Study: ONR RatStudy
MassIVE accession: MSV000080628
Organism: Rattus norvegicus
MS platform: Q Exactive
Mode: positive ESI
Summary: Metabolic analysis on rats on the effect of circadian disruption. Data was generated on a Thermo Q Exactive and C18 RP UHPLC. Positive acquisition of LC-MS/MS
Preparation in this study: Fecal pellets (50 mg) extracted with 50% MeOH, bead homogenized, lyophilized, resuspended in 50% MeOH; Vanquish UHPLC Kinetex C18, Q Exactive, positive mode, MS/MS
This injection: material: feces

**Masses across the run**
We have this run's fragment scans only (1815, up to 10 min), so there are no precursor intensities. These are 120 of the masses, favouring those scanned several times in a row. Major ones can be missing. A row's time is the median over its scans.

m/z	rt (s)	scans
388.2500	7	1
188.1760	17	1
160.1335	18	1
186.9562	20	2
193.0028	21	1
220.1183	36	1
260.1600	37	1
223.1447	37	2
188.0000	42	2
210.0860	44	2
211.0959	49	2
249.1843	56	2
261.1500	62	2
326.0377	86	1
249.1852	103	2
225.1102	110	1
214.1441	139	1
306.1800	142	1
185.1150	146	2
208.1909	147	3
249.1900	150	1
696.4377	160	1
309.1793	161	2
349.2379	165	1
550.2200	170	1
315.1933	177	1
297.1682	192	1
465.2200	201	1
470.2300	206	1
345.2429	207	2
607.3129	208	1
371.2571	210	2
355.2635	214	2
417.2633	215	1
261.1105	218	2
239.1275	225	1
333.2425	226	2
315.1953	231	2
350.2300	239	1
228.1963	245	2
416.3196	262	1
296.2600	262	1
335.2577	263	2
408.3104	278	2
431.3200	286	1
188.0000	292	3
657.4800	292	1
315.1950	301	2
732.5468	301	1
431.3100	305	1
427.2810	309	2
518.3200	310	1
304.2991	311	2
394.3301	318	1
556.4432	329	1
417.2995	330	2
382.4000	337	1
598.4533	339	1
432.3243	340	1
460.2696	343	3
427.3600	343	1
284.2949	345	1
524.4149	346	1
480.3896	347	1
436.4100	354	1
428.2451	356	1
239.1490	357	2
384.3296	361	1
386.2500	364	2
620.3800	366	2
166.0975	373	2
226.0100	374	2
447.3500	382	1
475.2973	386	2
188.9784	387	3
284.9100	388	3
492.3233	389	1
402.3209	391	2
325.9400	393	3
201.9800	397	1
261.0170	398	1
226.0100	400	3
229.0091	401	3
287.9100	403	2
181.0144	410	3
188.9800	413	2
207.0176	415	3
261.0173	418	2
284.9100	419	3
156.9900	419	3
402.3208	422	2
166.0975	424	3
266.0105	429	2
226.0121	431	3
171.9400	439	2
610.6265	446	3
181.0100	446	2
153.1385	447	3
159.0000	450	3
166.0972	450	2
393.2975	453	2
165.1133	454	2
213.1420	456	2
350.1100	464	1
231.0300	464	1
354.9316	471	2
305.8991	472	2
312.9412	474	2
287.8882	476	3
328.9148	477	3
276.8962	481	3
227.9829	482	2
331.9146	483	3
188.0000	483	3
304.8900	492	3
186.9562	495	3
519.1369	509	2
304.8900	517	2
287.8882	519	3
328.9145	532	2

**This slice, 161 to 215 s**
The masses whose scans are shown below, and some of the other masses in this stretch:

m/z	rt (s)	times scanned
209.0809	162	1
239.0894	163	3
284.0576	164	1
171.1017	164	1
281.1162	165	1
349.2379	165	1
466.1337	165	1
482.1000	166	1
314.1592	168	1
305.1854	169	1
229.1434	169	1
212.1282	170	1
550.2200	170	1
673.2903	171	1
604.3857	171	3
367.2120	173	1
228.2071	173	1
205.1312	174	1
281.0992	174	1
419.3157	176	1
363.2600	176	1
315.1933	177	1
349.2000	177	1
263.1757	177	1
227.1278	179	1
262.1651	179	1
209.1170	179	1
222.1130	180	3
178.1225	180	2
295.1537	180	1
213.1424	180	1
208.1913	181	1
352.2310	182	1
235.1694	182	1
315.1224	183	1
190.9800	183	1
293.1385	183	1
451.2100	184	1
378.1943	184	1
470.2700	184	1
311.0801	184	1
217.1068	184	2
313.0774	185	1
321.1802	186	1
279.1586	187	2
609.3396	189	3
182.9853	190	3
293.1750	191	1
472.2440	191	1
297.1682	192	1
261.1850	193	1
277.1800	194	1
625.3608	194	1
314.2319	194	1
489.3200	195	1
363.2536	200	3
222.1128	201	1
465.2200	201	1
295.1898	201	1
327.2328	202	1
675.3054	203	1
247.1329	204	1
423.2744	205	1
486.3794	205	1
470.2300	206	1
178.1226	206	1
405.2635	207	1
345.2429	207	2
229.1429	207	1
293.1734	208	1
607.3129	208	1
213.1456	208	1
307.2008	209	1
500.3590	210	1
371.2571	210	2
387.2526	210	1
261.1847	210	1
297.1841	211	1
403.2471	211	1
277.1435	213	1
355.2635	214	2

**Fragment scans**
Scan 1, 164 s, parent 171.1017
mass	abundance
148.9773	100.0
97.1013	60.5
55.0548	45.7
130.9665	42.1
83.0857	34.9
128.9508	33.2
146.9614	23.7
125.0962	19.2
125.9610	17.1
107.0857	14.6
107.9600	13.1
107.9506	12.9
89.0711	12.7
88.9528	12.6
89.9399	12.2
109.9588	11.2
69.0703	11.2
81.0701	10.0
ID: Composition C9H15O3+; not identified further. Another ion of the same compound would help confirm this. Much of the strong signal is not assigned to this ion.

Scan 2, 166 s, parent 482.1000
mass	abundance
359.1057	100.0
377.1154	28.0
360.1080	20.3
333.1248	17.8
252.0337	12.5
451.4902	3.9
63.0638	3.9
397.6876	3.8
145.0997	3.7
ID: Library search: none. Ranked ion formulas (unconfirmed): C21H21N3NaO7S+ 0.09.

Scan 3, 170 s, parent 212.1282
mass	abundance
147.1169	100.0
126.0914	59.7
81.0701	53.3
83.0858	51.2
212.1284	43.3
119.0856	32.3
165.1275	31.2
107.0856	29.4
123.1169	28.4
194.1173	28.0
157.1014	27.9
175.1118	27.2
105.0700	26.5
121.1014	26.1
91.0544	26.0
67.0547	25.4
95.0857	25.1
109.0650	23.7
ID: Composition C11H18NO3+; not identified further. (p = 0.98).
Peaks:
  67.0547: C5H7+ (loss of C6H11NO3)
  81.0701: C6H9+ (loss of C5H9NO3)
  83.0858: C6H11+ (loss of C5H7NO3)
  91.0544: C7H7+ (loss of C4H11NO3)
  95.0857: C7H11+ (loss of C4H7NO3)
  105.0700: C8H9+ (loss of C3H9NO3)
  107.0856: C8H11+ (loss of C3H7NO3)
  109.0650: C7H9O+ (loss of C4H9NO2)
  119.0856: C9H11+ (loss of C2H7NO3)
  121.1014: C9H13+ (loss of C2H5NO3)
  123.1169: C9H15+ (loss of C2H3NO3)
  126.0914: C7H12NO+ (loss of C4H6O2)
  194.1173: C11H16NO2+ (loss of H2O)
  212.1284: C11H18NO3+ (precursor)

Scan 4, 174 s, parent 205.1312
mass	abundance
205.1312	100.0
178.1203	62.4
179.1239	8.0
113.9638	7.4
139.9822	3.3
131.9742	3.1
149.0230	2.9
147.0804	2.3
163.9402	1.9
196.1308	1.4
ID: Composition C10H18N2NaO+; not identified further. (p = 0.94).
Peaks:
  178.1203: C9H17NNaO+ (loss of HCN)
  205.1312: C10H18N2NaO+ (precursor)

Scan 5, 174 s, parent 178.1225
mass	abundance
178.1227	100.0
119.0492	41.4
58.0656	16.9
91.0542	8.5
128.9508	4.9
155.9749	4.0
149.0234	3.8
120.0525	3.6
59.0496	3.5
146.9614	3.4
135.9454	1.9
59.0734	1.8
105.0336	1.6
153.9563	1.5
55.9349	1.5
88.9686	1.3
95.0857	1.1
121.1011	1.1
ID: Tentatively trimethyl(phenacyl)azanium, C[N+](C)(C)CC(=O)c1ccccc1 (C11H16NO, [M]+). (p = 0.63).
Peaks:
  58.0656: C3H8N+ (loss of C8H8O)
  59.0496: C3H7O+ (loss of C8H9N)
  91.0542: C7H7+ (loss of C4H9NO)
  119.0492: C8H7O+ (loss of C3H9N)
  178.1227: C11H16NO+ (precursor)
Structure candidates for C11H16NO [M]+, most likely first:
  trimethyl(phenacyl)azanium, C[N+](C)(C)CC(=O)c1ccccc1 (63%)
  none of these (37%)

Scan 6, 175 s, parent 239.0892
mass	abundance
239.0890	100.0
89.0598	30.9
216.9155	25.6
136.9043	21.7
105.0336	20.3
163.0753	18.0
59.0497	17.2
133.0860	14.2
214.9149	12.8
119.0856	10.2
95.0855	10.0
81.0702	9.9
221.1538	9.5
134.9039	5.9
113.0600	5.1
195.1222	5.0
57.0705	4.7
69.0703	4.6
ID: Composition C10H16NaO5+; not identified further. Another ion of the same compound would help confirm this. (p = 0.93).
Peaks:
  57.0705: C4H9+ (loss of C6H7NaO5)
  59.0497: C3H7O+ (loss of C7H9NaO4)
  69.0703: C5H9+ (loss of C5H7NaO5)
  81.0702: C6H9+ (loss of C4H7NaO5)
  89.0598: C4H9O2+ (loss of C6H7NaO3)
  95.0855: C7H11+ (loss of C3H5NaO5)
  105.0336: C7H5O+
  113.0600: C6H9O2+ (loss of C4H7NaO3)
  119.0856: C9H11+
  133.0860: C6H13O3+ (loss of C4H3NaO2)
  163.0753: C10H11O2+
  239.0890: C10H16NaO5+ (precursor)

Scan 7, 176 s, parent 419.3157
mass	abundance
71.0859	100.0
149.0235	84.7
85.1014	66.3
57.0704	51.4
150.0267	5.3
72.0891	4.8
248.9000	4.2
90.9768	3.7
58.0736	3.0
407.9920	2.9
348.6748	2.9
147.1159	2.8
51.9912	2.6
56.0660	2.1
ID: Likely formula C26H42O4 ([M+H]+, ion C26H43O4+). (p = 0.98). Class: Benzene and substituted derivatives.
Peaks:
  57.0704: C4H9+
  71.0859: C5H11+
  85.1014: C6H13+
  149.0235: C8H5O3+

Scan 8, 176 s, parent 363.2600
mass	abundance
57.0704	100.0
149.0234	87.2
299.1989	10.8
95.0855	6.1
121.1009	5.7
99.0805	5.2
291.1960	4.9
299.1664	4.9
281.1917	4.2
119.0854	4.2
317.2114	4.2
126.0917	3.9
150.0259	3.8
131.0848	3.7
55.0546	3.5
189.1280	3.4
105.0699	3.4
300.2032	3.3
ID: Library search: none. Formula: undetermined. Small ions: 121.1009 C9H13+, 95.0855 C7H11+, 57.0704 C4H9+.

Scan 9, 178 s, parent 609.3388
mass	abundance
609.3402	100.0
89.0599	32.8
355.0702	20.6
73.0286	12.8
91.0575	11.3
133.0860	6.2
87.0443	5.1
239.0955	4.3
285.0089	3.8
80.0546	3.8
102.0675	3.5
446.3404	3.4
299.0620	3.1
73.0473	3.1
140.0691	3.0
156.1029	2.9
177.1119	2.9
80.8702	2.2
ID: Likely Cc1cc(CCC(=O)OCCOCCOCCOC(=O)CCc2cc(C)c(O)c(C(C)(C)C)c2)cc(C(C)(C)C)c1O (C34H50O8, [M+Na]+). (p = 0.79). Class: Benzene and substituted derivatives. Another ion of the same compound would help confirm this.
Peaks:
  73.0286: C3H5O2+
  87.0443: C4H7O2+
  446.3404: C28H46O4+•
  609.3402: C34H50NaO8+ (precursor)

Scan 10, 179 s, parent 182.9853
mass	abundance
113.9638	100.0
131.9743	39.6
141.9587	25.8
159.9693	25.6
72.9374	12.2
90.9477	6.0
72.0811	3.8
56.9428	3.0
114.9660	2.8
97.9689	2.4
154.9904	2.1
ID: Likely inorganic or metal-containing ion. (p = 0.80)

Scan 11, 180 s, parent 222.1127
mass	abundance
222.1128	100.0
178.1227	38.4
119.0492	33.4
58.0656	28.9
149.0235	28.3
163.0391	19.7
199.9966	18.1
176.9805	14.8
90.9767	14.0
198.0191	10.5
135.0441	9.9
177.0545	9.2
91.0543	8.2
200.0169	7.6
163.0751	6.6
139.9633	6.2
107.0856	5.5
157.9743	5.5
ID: Composition C12H16NO3+; not identified further. (p = 1.00).
Peaks:
  58.0656: C3H8N+ (loss of C9H8O3)
  91.0543: C7H7+ (loss of C5H9NO3)
  107.0856: C8H11+ (loss of C4H5NO3)
  119.0492: C8H7O+ (loss of C4H9NO2)
  135.0441: C8H7O2+ (loss of C4H9NO)
  149.0235: C8H5O3+ (loss of C4H11N)
  163.0391: C9H7O3+ (loss of C3H9N)
  163.0751: C10H11O2+ (loss of C2H5NO)
  177.0545: C10H9O3+ (loss of C2H7N)
  178.1227: C11H16NO+ (loss of CO2)
  222.1128: C12H16NO3+ (precursor)
Structure candidates for C12H16NO3 [M]+, most likely first:
  C[N+](C)(C)CC(=O)c1ccc(C(=O)O)cc1 (in silico) (9%)
  C[N+](C)(C)C(C(=O)O)C(=O)c1ccccc1 (in silico) (7%)
  none of these (84%)

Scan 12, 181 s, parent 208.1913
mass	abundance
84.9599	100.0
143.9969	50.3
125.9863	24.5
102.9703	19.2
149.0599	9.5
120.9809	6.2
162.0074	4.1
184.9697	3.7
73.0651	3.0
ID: Ion formula probably C10H26NO3+. The call may need more than this one scan. Much of the strong signal is not assigned to this ion.

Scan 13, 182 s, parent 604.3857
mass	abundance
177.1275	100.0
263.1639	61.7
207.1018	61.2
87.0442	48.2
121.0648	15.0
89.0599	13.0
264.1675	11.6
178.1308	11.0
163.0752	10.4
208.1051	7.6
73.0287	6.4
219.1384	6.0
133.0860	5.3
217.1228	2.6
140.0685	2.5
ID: Likely Cc1cc(CCC(=O)OCCOCCOCCOC(=O)CCc2cc(C)c(O)c(C(C)(C)C)c2)cc(C(C)(C)C)c1O (C34H50O8, [M+NH4]+). (p = 0.85). Class: Benzene and substituted derivatives.
Peaks:
  73.0287: C3H5O2+
  87.0442: C4H7O2+
  121.0648: C8H9O+
  163.0752: C10H11O2+
  177.1275: C12H17O+ (*Cc1cc(C)c(O)c(C(C)(C)C)c1)
  207.1018: C12H15O3+
  219.1384: C14H19O2+ (*C(=O)CCc1cc(C)c(O)c(C(C)(C)C)c1)
  263.1639: C16H23O3+ (*CCOC(=O)CCc1cc(C)c(O)c(C(C)(C)C)c1)
Structure candidates for C34H50O8 [M+NH4]+, most likely first:
  Cc1cc(CCC(=O)OCCOCCOCCOC(=O)CCc2cc(C)c(O)c(C(C)(C)C)c2)cc(C(C)(C)C)c1O (85%)
  none of these (15%)

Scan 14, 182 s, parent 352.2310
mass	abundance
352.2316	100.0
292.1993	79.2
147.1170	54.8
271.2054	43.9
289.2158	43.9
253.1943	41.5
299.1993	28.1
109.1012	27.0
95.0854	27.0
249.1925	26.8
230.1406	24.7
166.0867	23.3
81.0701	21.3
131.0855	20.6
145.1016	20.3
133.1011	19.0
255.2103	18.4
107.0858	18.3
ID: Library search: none. Formula: undetermined. Small ions: 147.1170 C11H15+, 145.1016 C11H13+, 133.1011 C10H13+, 131.0855 C10H11+, 109.1012 C8H13+, 107.0858 C8H11+, 95.0854 C7H11+, 81.0701 C6H9+.

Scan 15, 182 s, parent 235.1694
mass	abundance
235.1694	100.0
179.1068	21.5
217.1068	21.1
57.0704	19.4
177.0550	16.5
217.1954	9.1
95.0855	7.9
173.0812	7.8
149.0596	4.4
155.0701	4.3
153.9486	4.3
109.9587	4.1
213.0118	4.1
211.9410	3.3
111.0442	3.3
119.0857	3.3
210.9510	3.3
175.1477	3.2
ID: Likely formula C15H22O2 ([M+H]+, ion C15H23O2+).

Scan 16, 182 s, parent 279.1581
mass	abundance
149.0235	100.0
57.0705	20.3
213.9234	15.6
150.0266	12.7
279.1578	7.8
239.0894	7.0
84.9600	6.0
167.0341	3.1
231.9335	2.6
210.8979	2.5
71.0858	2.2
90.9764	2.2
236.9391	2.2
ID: Likely formula C16H22O4 ([M+H]+, ion C16H23O4+). (p = 0.97). Class: Benzene and substituted derivatives.
Peaks:
  57.0705: C4H9+
  149.0235: C8H5O3+ (loss of C8H18O)
  279.1578: C16H23O4+ (precursor)

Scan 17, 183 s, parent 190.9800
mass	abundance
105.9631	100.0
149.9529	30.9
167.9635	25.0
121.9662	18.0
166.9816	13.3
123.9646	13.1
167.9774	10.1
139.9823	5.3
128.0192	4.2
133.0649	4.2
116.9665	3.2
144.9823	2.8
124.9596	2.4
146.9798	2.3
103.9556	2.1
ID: Likely inorganic or metal-containing ion. (p = 0.80)

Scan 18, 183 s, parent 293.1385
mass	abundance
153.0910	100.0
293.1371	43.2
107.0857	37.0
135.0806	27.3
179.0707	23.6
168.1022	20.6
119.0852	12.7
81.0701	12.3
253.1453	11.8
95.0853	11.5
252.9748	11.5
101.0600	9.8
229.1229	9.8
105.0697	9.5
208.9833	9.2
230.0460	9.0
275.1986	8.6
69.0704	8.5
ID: Composition C16H21O5+; not identified further. (p = 0.99).
Peaks:
  69.0704: C5H9+
  81.0701: C6H9+
  95.0853: C7H11+ (loss of C9H10O5)
  101.0600: C5H9O2+ (loss of C11H12O3)
  105.0697: C8H9+ (loss of C8H12O5)
  107.0857: C8H11+ (loss of C8H10O5)
  119.0852: C9H11+ (loss of C7H10O5)
  135.0806: C9H11O+ (loss of C7H10O4)
  153.0910: C9H13O2+ (loss of C7H8O3)
  179.0707: C10H11O3+ (loss of C6H10O2)
  229.1229: C15H17O2+ (loss of CH2O2 + H2O)
  293.1371: C16H21O5+ (precursor)

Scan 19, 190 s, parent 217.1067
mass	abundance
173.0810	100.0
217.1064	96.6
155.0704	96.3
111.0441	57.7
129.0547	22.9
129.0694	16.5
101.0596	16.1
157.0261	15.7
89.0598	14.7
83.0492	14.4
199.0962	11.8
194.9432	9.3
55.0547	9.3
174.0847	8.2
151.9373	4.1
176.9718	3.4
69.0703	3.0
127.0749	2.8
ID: Composition C10H17O5+; not identified further. (p = 0.99).
Peaks:
  55.0547: C4H7+ (loss of C6H10O5)
  83.0492: C5H7O+ (loss of C5H10O4)
  89.0598: C4H9O2+ (loss of C6H8O3)
  101.0596: C5H9O2+ (loss of C5H8O3)
  111.0441: C6H7O2+ (loss of C4H10O3)
  129.0547: C6H9O3+ (loss of C4H8O2)
  155.0704: C8H11O3+ (loss of C2H6O2)
  173.0810: C8H13O4+ (loss of C2H4O)
  199.0962: C10H15O4+ (loss of H2O)
  217.1064: C10H17O5+ (precursor)

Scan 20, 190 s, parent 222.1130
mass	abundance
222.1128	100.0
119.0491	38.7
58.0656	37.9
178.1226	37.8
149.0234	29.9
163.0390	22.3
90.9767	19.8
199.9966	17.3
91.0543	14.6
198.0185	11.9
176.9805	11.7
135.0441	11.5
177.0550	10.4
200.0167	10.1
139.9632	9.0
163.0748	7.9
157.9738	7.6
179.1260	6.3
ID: Composition C12H16NO3+; not identified further. (p = 1.00).
Peaks:
  58.0656: C3H8N+ (loss of C9H8O3)
  91.0543: C7H7+ (loss of C5H9NO3)
  119.0491: C8H7O+ (loss of C4H9NO2)
  135.0441: C8H7O2+ (loss of C4H9NO)
  149.0234: C8H5O3+ (loss of C4H11N)
  163.0390: C9H7O3+ (loss of C3H9N)
  163.0748: C10H11O2+ (loss of C2H5NO)
  177.0550: C10H9O3+ (loss of C2H7N)
  178.1226: C11H16NO+ (loss of CO2)
  222.1128: C12H16NO3+ (precursor)
Structure candidates for C12H16NO3 [M]+, most likely first:
  C[N+](C)(C)CC(=O)c1ccc(C(=O)O)cc1 (in silico) (9%)
  C[N+](C)(C)C(C(=O)O)C(=O)c1ccccc1 (in silico) (7%)
  none of these (84%)

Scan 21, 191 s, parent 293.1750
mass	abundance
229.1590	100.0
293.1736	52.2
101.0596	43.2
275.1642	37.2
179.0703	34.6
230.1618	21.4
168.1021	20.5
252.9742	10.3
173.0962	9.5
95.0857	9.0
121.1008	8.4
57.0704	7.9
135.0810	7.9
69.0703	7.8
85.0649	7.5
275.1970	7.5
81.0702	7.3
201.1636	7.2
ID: Likely formula C17H24O4 ([M+H]+, ion C17H25O4+). (p = 0.92).
Peaks:
  57.0704: C4H9+
  69.0703: C5H9+
  81.0702: C6H9+
  85.0649: C5H9O+
  95.0857: C7H11+ (loss of C10H14O4)
  101.0596: C5H9O2+ (loss of C12H16O2)
  121.1008: C9H13+ (loss of C8H12O4)
  135.0810: C9H11O+ (loss of C8H14O3)
  173.0962: C12H13O+ (loss of C5H12O3)
  179.0703: C10H11O3+ (loss of C7H14O)
  201.1636: C15H21+ (loss of C2H4O4)
  229.1590: C16H21O+ (loss of CH2O2 + H2O)
  275.1642: C17H23O3+ (loss of H2O)
  293.1736: C17H25O4+ (precursor)
Structure candidates for C17H24O4 [M+H]+, most likely first:
  CC1(C(=O)O)CCCC2(C)C3CCC(=O)C=C3C(O)CC12 (32%)
  CC1(C(=O)O)CCCC2(C)C3CCC(=O)C(O)=C3CCC12 (7%)
  CC1CC2OC(=O)C3(C)CCCC(C)(C23)C12CCC(=O)O2 (3%)
  CC1(C(=O)O)CCCC2(C)C1CCC1=CC(=O)CCC12O (3%)
  none of these (55%)

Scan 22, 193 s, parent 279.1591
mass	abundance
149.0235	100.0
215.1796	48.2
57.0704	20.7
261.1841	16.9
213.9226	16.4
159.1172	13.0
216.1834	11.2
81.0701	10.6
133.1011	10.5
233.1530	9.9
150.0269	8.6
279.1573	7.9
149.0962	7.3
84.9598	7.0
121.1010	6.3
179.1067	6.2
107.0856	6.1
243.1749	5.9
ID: Likely formula C16H22O4 ([M+H]+, ion C16H23O4+). (p = 0.92). Class: Benzene and substituted derivatives.
Peaks:
  57.0704: C4H9+
  81.0701: C6H9+ (loss of C10H14O4)
  107.0856: C8H11+ (loss of C8H12O4)
  121.1010: C9H13+ (loss of C7H10O4)
  133.1011: C10H13+ (loss of C6H10O4)
  149.0235: C8H5O3+ (loss of C8H18O)
  149.0962: C10H13O+ (loss of C6H10O3)
  159.1172: C12H15+ (loss of C4H8O4)
  179.1067: C11H15O2+ (loss of C5H8O2)
  233.1530: C15H21O2+ (loss of CH2O2)
  279.1573: C16H23O4+ (precursor)
Structure candidates for C16H22O4 [M+H]+, most likely first:
  Dibutyl phthalate, CCCCOC(=O)c1ccccc1C(=O)OCCCC (7%)
  Diisobutyl phthalate, CC(C)COC(=O)c1ccccc1C(=O)OCC(C)C (3%)
  none of these (90%)

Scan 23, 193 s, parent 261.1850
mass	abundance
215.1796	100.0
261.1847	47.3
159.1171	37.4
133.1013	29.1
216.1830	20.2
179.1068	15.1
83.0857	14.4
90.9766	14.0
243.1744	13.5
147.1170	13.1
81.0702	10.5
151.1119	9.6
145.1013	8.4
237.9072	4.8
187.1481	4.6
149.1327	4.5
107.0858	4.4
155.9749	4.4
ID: Composition C17H25O2+; not identified further. (p = 1.00).
Peaks:
  81.0702: C6H9+ (loss of C11H16O2)
  83.0857: C6H11+ (loss of C11H14O2)
  107.0858: C8H11+ (loss of C9H14O2)
  133.1013: C10H13+ (loss of C7H12O2)
  145.1013: C11H13+ (loss of C6H12O2)
  147.1170: C11H15+ (loss of C6H10O2)
  149.1327: C11H17+ (loss of C6H8O2)
  151.1119: C10H15O+ (loss of C7H10O)
  159.1171: C12H15+ (loss of C5H10O2)
  179.1068: C11H15O2+ (loss of C6H10)
  187.1481: C14H19+ (loss of C3H6O2)
  215.1796: C16H23+ (loss of CH2O2)
  243.1744: C17H23O+ (loss of H2O)
  261.1847: C17H25O2+ (precursor)

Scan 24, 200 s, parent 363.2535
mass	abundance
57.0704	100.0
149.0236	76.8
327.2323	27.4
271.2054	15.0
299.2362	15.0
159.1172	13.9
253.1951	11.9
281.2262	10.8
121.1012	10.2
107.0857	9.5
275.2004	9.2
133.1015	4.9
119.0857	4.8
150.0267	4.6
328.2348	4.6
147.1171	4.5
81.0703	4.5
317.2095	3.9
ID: Likely formula C22H34O4 ([M+H]+, ion C22H35O4+). (p = 0.95).
Peaks:
  57.0704: C4H9+
  81.0703: C6H9+
  107.0857: C8H11+
  119.0857: C9H11+
  121.1012: C9H13+
  133.1015: C10H13+
  147.1171: C11H15+
  149.0236: C8H5O3+
  159.1172: C12H15+
  253.1951: C19H25+
  271.2054: C19H27O+ (loss of C3H8O3)
  275.2004: C18H27O2+ (loss of C4H8O2)
  281.2262: C21H29+
  299.2362: C21H31O+ (loss of CH2O2 + H2O)
  327.2323: C22H31O2+ (loss of 2 H2O)
Structure candidates for C22H34O4 [M+H]+, most likely first:
  Diisoheptyl phthalate, CC(C)CCCCOC(=O)c1ccccc1C(=O)OCCCCC(C)C (4%)
  CCOC(=O)C1(C)CCCC2(C)C3CCC4(C)CC3(CCC12)CC(=O)O4 (4%)
  Diheptyl phthalate, CCCCCCCOC(=O)c1ccccc1C(=O)OCCCCCCC (4%)
  none of these (88%)

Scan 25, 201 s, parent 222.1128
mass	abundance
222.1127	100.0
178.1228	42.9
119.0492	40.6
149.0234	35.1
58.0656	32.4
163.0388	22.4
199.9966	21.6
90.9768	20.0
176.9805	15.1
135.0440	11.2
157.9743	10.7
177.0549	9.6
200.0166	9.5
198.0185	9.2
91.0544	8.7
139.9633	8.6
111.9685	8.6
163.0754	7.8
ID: Composition C12H16NO3+; not identified further. (p = 1.00).
Peaks:
  58.0656: C3H8N+ (loss of C9H8O3)
  91.0544: C7H7+ (loss of C5H9NO3)
  119.0492: C8H7O+ (loss of C4H9NO2)
  135.0440: C8H7O2+ (loss of C4H9NO)
  149.0234: C8H5O3+ (loss of C4H11N)
  163.0388: C9H7O3+ (loss of C3H9N)
  163.0754: C10H11O2+ (loss of C2H5NO)
  177.0549: C10H9O3+ (loss of C2H7N)
  178.1228: C11H16NO+ (loss of CO2)
  222.1127: C12H16NO3+ (precursor)

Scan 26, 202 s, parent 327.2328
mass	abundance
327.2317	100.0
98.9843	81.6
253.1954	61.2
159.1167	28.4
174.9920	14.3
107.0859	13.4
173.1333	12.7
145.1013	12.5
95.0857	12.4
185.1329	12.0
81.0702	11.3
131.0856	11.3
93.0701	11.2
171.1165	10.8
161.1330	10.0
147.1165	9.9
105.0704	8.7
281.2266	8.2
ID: Composition C22H31O2+; not identified further. (p = 1.00).
Peaks:
  81.0702: C6H9+
  93.0701: C7H9+
  95.0857: C7H11+
  105.0704: C8H9+
  107.0859: C8H11+
  131.0856: C10H11+ (loss of C12H20O2)
  145.1013: C11H13+ (loss of C11H18O2)
  147.1165: C11H15+ (loss of C11H16O2)
  159.1167: C12H15+ (loss of C10H16O2)
  161.1330: C12H17+ (loss of C10H14O2)
  171.1165: C13H15+ (loss of C9H16O2)
  173.1333: C13H17+ (loss of C9H14O2)
  185.1329: C14H17+ (loss of C8H14O2)
  253.1954: C19H25+ (loss of C3H6O2)
  281.2266: C21H29+ (loss of CH2O2)
  327.2317: C22H31O2+ (precursor)

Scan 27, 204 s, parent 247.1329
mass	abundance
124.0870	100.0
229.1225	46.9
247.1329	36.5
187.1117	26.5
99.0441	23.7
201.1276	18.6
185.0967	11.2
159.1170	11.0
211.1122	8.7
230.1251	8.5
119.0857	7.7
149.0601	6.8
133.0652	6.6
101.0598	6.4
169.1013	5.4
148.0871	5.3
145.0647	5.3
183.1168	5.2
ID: Composition C15H19O3+; not identified further. (p = 1.00).
Peaks:
  99.0441: C5H7O2+ (loss of C10H12O)
  101.0598: C5H9O2+ (loss of C10H10O)
  119.0857: C9H11+ (loss of C6H8O3)
  133.0652: C9H9O+ (loss of C6H10O2)
  145.0647: C10H9O+ (loss of C5H10O2)
  149.0601: C9H9O2+ (loss of C6H10O)
  159.1170: C12H15+ (loss of C3H4O3)
  169.1013: C13H13+ (loss of C2H6O3)
  183.1168: C14H15+ (loss of CH2O2 + H2O)
  185.0967: C13H13O+ (loss of C2H6O2)
  187.1117: C13H15O+ (loss of C2H4O2)
  201.1276: C14H17O+ (loss of CH2O2)
  211.1122: C15H15O+ (loss of 2 H2O)
  229.1225: C15H17O2+ (loss of H2O)
  247.1329: C15H19O3+ (precursor)

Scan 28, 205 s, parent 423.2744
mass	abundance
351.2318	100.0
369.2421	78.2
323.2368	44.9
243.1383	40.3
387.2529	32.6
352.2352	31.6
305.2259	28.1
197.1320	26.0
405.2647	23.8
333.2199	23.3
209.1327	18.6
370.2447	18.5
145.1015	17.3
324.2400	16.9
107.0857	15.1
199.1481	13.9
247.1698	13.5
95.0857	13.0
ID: Level 3: related to the [M+H]+ ion of a known compound, CCC(CO)OC(=O)CCC(C)C1CCC2C3C(=O)CC4CC(O)CCC4(C)C3CC(=O)C12C, with -C4H6 (-54.0470 Da). Likely C24H38O6, observed as [M+H]+. The link is tentative.
Peaks:
  95.0857: C7H11+
  107.0857: C8H11+
  145.1015: C11H13+
  197.1320: C15H17+
  199.1481: C15H19+
  209.1327: C16H17+
  305.2259: C23H29+
  323.2368: C23H31O+
  351.2318: C24H31O2+
  369.2421: C24H33O3+ (loss of 3 H2O)
  387.2529: C24H35O4+ (loss of 2 H2O)
  405.2647: C24H37O5+ (loss of H2O)

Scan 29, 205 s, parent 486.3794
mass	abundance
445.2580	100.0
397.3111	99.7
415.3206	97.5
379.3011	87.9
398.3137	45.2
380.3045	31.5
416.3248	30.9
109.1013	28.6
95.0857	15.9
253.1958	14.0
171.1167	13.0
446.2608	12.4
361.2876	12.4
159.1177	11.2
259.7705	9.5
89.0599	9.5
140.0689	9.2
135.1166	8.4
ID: Likely formula C27H48O6 ([M+NH4]+, ion C27H52NO6+).

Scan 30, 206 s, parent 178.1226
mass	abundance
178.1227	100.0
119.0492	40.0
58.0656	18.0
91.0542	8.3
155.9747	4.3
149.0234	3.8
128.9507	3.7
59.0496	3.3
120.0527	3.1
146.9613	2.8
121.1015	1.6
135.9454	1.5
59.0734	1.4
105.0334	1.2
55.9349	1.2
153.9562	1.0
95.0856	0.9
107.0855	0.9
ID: Composition C11H16NO+; not identified further. (p = 1.00).
Peaks:
  58.0656: C3H8N+ (loss of C8H8O)
  59.0496: C3H7O+ (loss of C8H9N)
  91.0542: C7H7+ (loss of C4H9NO)
  119.0492: C8H7O+ (loss of C3H9N)
  121.1015: C9H13+ (loss of C2H3NO)
  178.1227: C11H16NO+ (precursor)
Structure candidates for C11H16NO [M]+, most likely first:
  (3-formylphenyl)methyl-trimethylazanium, C[N+](C)(C)Cc1cccc(C=O)c1 (31%)
  (2-formylphenyl)methyl-trimethylazanium, C[N+](C)(C)Cc1ccccc1C=O (27%)
  trimethyl(phenacyl)azanium, C[N+](C)(C)CC(=O)c1ccccc1 (16%)
  (4-formylphenyl)methyl-trimethylazanium, C[N+](C)(C)Cc1ccc(C=O)cc1 (4%)
  none of these (22%)

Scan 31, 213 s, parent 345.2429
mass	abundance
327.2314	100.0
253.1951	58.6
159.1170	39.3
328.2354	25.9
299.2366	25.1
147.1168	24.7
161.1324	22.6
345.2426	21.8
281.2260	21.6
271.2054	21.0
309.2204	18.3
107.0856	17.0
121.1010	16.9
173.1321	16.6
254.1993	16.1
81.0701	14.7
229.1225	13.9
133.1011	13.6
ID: Composition C22H33O3+; not identified further. (p = 1.00).
Peaks:
  81.0701: C6H9+
  107.0856: C8H11+
  121.1010: C9H13+
  133.1011: C10H13+
  147.1168: C11H15+ (loss of C11H18O3)
  159.1170: C12H15+ (loss of C10H18O3)
  161.1324: C12H17+ (loss of C10H16O3)
  173.1321: C13H17+ (loss of C9H16O3)
  229.1225: C15H17O2+ (loss of C7H16O)
  253.1951: C19H25+ (loss of C3H8O3)
  271.2054: C19H27O+ (loss of C3H6O2)
  281.2260: C21H29+ (loss of CH2O2 + H2O)
  299.2366: C21H31O+ (loss of CH2O2)
  309.2204: C22H29O+ (loss of 2 H2O)
  327.2314: C22H31O2+ (loss of H2O)
  345.2426: C22H33O3+ (precursor)

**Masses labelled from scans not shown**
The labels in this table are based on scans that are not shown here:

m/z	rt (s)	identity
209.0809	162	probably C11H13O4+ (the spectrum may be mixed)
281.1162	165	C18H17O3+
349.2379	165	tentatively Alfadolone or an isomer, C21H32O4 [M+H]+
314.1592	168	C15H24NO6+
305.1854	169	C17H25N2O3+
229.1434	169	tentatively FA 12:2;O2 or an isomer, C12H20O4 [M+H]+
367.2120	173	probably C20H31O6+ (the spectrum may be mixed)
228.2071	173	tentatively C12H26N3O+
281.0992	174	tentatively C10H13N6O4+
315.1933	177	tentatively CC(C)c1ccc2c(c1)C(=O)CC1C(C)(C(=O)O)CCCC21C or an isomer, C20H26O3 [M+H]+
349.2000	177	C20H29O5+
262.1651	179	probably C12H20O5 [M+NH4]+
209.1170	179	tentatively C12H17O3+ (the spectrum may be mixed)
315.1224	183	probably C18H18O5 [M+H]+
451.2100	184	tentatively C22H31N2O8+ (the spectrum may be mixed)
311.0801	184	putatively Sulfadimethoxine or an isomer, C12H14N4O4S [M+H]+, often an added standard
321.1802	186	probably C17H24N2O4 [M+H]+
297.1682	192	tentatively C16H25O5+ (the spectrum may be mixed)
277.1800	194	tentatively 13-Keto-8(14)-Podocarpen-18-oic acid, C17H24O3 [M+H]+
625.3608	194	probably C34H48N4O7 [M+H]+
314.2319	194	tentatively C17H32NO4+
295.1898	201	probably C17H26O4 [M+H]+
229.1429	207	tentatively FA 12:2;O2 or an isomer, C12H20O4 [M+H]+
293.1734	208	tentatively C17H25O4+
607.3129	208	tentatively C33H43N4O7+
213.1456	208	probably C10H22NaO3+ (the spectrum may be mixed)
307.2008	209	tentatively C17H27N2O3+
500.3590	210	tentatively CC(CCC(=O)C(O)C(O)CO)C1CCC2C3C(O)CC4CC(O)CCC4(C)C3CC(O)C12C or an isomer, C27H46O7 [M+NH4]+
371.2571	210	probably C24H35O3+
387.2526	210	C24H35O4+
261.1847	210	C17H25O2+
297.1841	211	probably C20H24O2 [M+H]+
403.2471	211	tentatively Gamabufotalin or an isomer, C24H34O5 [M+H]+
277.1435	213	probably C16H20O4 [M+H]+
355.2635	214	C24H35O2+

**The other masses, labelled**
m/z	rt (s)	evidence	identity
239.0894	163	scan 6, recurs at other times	probably C10H16NaO5+ (perhaps background, or a peak's tail)
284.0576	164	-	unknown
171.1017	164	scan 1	probably C9H15O3+ (the spectrum may be mixed)
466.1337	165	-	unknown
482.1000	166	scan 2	unknown
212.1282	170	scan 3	C11H18NO3+
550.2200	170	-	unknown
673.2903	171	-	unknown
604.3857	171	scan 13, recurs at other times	likely Cc1cc(CCC(=O)OCCOCCOCCOC(=O)CCc2cc(C)c(O)c(C(C)(C)C)c2)cc(C(C)(C)C)c1O, C34H50O8 [M+NH4]+, usually a lab contaminant (perhaps background, or a peak's tail)
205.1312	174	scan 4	C10H18N2NaO+
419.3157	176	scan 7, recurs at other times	probably C26H42O4 [M+H]+ (perhaps background, or a peak's tail)
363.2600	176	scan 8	unknown
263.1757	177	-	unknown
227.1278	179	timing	probably [M+H-H2O]+ of the molecule that gives 262.1651 (C12H20O5)
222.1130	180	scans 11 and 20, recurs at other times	C12H16NO3+ (perhaps background, or a peak's tail)
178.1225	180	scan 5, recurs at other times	tentatively trimethyl(phenacyl)azanium, C11H16NO [M]+ (perhaps background, or a peak's tail)
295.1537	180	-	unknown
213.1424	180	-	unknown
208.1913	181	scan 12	tentatively C10H26NO3+ (the spectrum may be mixed)
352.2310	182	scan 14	unknown
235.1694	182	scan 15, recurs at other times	probably C15H22O2 [M+H]+ (perhaps background, or a peak's tail)
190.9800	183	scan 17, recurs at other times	probably an inorganic or metal-containing ion (perhaps background, or a peak's tail)
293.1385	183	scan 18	C16H21O5+
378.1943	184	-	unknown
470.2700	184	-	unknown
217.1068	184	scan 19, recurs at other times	C10H17O5+ (perhaps background, or a peak's tail)
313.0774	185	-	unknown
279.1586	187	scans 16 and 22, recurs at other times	probably C16H22O4 [M+H]+ (perhaps background, or a peak's tail)
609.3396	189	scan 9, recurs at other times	likely Cc1cc(CCC(=O)OCCOCCOCCOC(=O)CCc2cc(C)c(O)c(C(C)(C)C)c2)cc(C(C)(C)C)c1O, C34H50O8 [M+Na]+, usually a lab contaminant (perhaps background, or a peak's tail)
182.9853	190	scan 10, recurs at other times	probably an inorganic or metal-containing ion (perhaps background, or a peak's tail)
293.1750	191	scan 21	probably C17H24O4 [M+H]+
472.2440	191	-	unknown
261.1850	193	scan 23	C17H25O2+
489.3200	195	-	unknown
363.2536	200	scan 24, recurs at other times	probably C22H34O4 [M+H]+ (perhaps background, or a peak's tail)
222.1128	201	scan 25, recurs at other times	C12H16NO3+ (perhaps background, or a peak's tail)
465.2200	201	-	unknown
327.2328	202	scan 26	C22H31O2+
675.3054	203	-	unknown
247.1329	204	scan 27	C15H19O3+
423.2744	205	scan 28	probably C24H38O6 [M+H]+
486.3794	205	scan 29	probably C27H48O6 [M+NH4]+
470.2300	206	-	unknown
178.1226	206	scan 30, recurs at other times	C11H16NO+ (perhaps background, or a peak's tail)
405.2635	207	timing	probably [M+H-H2O]+ of the molecule that gives 423.2744 (C24H38O6)
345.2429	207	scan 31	C22H33O3+

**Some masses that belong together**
- At 179 s, 2 masses probably come from one molecule, C12H20O5: 262.1651 [M+NH4]+ and 227.1278 [M+H-H2O]+.
- At 205 s, 2 masses probably come from one molecule, C24H38O6: 423.2744 [M+H]+ and 405.2635 [M+H-H2O]+.